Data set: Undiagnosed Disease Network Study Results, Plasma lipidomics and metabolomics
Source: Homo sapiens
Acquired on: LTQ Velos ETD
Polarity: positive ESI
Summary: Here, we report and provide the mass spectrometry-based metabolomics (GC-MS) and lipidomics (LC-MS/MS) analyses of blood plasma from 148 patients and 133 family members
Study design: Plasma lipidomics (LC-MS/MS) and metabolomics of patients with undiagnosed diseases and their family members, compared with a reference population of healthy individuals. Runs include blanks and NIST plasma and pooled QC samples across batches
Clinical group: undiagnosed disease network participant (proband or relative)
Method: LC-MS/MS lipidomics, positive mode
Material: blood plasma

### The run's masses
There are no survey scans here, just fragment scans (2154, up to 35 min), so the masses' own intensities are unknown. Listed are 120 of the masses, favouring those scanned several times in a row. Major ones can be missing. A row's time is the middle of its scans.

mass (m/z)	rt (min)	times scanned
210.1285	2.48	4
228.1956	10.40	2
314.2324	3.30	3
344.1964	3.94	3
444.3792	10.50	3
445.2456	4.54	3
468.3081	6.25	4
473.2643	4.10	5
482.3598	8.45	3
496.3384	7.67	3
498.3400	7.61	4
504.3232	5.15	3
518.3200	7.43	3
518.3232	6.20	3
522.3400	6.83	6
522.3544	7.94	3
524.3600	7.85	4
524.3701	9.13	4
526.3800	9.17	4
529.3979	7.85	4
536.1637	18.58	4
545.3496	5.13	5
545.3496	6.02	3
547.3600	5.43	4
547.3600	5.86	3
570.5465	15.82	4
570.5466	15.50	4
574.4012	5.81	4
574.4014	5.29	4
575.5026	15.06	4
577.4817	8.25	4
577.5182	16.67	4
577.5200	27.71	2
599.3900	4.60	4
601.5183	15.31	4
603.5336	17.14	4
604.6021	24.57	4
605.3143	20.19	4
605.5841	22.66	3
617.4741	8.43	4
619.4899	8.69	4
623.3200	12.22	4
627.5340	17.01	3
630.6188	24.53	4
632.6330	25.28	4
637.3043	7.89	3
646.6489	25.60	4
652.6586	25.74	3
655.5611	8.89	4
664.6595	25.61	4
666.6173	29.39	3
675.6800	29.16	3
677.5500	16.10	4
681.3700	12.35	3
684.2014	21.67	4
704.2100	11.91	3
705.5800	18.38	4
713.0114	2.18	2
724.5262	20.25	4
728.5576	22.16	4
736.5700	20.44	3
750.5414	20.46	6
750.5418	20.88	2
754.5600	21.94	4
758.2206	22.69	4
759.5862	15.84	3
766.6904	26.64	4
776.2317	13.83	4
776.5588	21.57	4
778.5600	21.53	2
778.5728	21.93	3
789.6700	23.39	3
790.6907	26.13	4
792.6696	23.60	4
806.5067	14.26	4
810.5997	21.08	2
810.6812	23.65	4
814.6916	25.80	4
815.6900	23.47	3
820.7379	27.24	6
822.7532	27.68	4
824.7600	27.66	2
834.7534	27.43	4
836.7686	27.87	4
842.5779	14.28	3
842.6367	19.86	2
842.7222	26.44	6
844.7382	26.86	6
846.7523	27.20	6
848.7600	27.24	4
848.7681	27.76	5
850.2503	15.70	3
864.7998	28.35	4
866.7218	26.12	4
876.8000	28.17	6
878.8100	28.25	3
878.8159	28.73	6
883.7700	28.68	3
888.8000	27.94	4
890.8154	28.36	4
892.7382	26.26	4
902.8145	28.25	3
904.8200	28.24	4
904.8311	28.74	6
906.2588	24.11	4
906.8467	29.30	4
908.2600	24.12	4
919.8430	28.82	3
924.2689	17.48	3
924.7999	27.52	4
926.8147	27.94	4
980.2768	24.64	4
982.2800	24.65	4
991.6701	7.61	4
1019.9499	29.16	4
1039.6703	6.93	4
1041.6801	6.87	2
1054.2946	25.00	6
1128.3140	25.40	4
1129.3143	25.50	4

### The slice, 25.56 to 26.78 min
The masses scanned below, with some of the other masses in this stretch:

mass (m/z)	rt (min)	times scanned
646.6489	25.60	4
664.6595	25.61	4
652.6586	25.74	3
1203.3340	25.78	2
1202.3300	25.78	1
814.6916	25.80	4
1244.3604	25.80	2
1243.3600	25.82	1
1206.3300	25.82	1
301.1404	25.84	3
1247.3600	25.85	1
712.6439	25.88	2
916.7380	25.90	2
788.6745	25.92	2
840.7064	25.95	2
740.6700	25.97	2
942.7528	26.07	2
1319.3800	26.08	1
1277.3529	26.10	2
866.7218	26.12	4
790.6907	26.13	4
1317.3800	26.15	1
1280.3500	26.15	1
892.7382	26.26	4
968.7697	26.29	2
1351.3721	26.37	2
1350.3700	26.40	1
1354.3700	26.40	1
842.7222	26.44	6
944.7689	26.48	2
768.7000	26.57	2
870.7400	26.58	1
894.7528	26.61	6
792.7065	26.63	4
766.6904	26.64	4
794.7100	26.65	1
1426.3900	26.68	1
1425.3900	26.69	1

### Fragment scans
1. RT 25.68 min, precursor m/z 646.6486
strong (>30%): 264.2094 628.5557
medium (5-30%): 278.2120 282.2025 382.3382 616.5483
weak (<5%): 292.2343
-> The ion is C43H84NO2+. This scan alone may not settle the call. Some main peaks are unassigned, so the spectrum may be mixed.

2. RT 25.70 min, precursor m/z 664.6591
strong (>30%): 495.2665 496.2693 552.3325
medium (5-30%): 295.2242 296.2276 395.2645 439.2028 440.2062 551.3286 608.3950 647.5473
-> Best ion formula, uncertain: C43H86NO3+. Some main peaks are unassigned, so the spectrum may be mixed.

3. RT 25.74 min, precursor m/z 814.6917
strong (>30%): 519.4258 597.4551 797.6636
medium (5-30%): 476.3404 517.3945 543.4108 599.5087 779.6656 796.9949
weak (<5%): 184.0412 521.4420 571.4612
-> Best ion formula, uncertain: C51H92NO6+.

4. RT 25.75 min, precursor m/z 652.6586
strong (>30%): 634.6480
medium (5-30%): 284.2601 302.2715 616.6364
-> Ion C42H86NO3+, likely [M+H]+ of C42H85NO3; structure open. Likely class: Sphingolipids.
Annotated peaks: 634.6480: C42H84NO2+

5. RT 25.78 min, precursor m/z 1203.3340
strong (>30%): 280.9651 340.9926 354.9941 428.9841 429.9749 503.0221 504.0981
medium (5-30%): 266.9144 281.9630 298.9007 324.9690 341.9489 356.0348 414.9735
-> Likely siloxane background ion. This scan alone may not settle the call.

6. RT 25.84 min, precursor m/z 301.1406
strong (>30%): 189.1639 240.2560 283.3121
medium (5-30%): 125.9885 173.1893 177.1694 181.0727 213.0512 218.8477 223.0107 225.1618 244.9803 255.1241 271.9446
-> Best ion formula, uncertain: C16H22NaO4+. This scan alone may not settle the call.

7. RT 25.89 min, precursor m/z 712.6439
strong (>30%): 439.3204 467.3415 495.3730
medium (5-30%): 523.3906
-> The ion is C43H86NO6+. This scan alone may not settle the call. Some main peaks are unassigned, so the spectrum may be mixed.

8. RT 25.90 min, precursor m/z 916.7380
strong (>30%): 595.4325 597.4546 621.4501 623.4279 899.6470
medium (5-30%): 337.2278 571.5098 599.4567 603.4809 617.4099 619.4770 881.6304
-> Best ion formula, uncertain: C59H98NO6+.

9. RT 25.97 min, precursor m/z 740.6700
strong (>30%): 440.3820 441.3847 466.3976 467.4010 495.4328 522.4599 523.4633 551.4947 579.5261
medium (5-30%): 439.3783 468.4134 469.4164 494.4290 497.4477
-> Not annotated.

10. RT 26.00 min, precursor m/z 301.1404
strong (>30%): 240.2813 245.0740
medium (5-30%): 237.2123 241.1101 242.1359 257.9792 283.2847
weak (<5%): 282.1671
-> The ion is C16H22NaO4+. This ion alone may not settle the call. Some main peaks are unassigned, so the spectrum may be mixed.

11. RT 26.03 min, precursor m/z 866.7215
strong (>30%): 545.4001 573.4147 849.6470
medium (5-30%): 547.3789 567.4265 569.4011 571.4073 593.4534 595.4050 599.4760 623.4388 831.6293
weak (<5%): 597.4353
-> Best ion formula, uncertain: C55H96NO6+. Some main peaks are unassigned, so the spectrum may be mixed.

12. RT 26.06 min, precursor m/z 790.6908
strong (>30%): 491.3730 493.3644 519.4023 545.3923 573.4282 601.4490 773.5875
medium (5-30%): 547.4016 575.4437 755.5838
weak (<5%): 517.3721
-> The ion is C49H92NO6+. This scan alone may not settle the call. Some main peaks are unassigned, so the spectrum may be mixed.

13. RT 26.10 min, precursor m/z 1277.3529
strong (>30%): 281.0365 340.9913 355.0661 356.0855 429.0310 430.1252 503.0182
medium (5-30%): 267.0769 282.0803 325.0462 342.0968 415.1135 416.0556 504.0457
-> Likely siloxane background ion. This scan alone may not settle the call.

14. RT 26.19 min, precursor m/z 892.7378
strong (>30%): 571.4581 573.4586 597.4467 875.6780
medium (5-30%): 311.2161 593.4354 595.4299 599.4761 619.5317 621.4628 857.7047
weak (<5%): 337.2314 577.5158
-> Best ion formula, uncertain: C57H98NO6+.

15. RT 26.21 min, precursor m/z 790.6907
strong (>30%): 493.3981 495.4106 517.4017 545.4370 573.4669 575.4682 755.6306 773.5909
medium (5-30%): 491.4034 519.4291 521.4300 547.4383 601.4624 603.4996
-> Best ion formula, uncertain: C49H92NO6+. Some main peaks are unassigned, so the spectrum may be mixed.

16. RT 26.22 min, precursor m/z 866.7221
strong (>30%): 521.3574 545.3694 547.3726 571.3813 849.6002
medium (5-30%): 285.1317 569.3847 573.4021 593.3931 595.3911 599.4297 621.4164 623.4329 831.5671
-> Best ion formula, uncertain: C55H96NO6+. Some main peaks are unassigned, so the spectrum may be mixed.

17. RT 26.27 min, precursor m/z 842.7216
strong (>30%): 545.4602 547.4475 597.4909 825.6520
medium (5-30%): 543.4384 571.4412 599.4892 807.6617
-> The ion is C53H96NO6+. Some main peaks are unassigned, so the spectrum may be mixed.

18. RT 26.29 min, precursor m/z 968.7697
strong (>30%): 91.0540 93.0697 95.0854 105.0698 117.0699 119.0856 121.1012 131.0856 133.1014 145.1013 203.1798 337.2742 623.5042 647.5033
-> Lipid: TG 60:12 (C63H98O6, [M+NH4]+).
Annotated peaks: 91.0540: C7H7+; 93.0697: C7H9+; 95.0854: C7H11+; 105.0698: C8H9+; 117.0699: C9H9+; 119.0856: C9H11+; 121.1012: C9H13+; 131.0856: C10H11+; 133.1014: C10H13+; 145.1013: C11H13+; 203.1798: C15H23+; 337.2742: C21H37O3+; 623.5042: C41H67O4+; 647.5033: C43H67O4+

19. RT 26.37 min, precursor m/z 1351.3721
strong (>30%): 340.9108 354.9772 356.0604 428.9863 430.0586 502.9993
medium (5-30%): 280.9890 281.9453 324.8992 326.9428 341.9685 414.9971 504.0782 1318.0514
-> Likely siloxane background ion. This scan alone may not settle the call.

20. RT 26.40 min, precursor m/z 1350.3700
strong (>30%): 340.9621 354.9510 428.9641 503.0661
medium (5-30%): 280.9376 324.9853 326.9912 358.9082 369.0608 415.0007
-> Likely siloxane background ion. This scan alone may not settle the call.

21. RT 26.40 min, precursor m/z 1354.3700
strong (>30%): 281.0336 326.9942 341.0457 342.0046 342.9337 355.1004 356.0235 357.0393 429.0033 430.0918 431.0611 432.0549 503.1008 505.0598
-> Likely siloxane background ion. This scan alone may not settle the call.

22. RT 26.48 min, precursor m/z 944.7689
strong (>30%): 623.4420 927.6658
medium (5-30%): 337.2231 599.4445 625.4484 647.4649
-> Best ion formula, uncertain: C61H102NO6+. This scan alone may not settle the call. Some main peaks are unassigned, so the spectrum may be mixed.

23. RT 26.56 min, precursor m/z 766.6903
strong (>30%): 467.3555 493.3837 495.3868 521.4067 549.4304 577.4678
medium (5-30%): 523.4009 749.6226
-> Best ion formula, uncertain: C47H92NO6+. This scan alone may not settle the call. Some main peaks are unassigned, so the spectrum may be mixed.

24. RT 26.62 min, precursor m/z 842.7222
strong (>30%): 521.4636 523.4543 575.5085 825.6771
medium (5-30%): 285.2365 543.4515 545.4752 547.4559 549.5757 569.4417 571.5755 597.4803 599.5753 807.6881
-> Best ion formula, uncertain: C53H96NO6+.

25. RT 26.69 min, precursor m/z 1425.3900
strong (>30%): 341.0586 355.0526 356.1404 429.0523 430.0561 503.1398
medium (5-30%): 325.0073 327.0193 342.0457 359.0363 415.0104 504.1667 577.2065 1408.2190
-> Likely siloxane background ion. This scan alone may not settle the call.

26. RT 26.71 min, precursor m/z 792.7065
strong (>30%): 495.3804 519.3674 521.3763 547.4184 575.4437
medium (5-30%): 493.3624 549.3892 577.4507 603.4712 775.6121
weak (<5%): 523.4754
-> Best ion formula, uncertain: C49H94NO6+. Some main peaks are unassigned, so the spectrum may be mixed.

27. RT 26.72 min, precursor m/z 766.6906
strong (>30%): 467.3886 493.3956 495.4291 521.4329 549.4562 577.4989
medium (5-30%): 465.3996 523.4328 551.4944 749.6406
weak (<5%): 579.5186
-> Best ion formula, uncertain: C47H92NO6+. Some main peaks are unassigned, so the spectrum may be mixed.

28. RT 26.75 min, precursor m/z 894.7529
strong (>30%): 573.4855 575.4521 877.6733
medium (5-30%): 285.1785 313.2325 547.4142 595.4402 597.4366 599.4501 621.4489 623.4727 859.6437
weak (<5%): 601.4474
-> Best ion formula, uncertain: C57H100NO6+.

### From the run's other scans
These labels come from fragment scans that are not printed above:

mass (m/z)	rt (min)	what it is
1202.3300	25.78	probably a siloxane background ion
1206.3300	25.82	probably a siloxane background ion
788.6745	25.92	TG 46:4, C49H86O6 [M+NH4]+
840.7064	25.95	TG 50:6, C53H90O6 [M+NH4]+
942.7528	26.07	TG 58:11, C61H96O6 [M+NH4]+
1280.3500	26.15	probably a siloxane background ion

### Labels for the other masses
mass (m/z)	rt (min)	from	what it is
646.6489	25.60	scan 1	probably C43H84NO2+ (the spectrum may be mixed)
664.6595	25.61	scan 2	tentatively C43H86NO3+ (the spectrum may be mixed)
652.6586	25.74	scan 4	probably C42H85NO3 [M+H]+
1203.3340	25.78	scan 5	probably a siloxane background ion
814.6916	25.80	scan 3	tentatively C51H92NO6+
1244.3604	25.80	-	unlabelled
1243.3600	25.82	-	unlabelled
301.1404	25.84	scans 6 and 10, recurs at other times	tentatively C16H22NaO4+ (perhaps background, or a peak's tail)
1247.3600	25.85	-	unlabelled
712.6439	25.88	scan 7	probably C43H86NO6+ (the spectrum may be mixed)
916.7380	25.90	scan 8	tentatively C59H98NO6+
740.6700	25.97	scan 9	unlabelled
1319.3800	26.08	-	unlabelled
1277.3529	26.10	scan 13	probably a siloxane background ion
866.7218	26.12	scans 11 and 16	tentatively C55H96NO6+ (the spectrum may be mixed)
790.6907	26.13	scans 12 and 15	probably C49H92NO6+ (the spectrum may be mixed)
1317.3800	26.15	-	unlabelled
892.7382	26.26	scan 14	tentatively C57H98NO6+
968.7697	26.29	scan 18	TG 60:12, C63H98O6 [M+NH4]+
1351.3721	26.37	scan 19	probably a siloxane background ion
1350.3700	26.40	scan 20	probably a siloxane background ion
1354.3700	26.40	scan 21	probably a siloxane background ion
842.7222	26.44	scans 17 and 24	probably C53H96NO6+ (the spectrum may be mixed)
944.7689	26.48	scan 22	tentatively C61H102NO6+ (the spectrum may be mixed)
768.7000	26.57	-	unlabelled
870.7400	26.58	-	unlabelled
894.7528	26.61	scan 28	tentatively C57H100NO6+
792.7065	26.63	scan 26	tentatively C49H94NO6+ (the spectrum may be mixed)
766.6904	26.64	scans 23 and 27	tentatively C47H92NO6+ (the spectrum may be mixed)
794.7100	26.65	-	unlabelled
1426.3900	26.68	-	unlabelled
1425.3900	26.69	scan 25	probably a siloxane background ion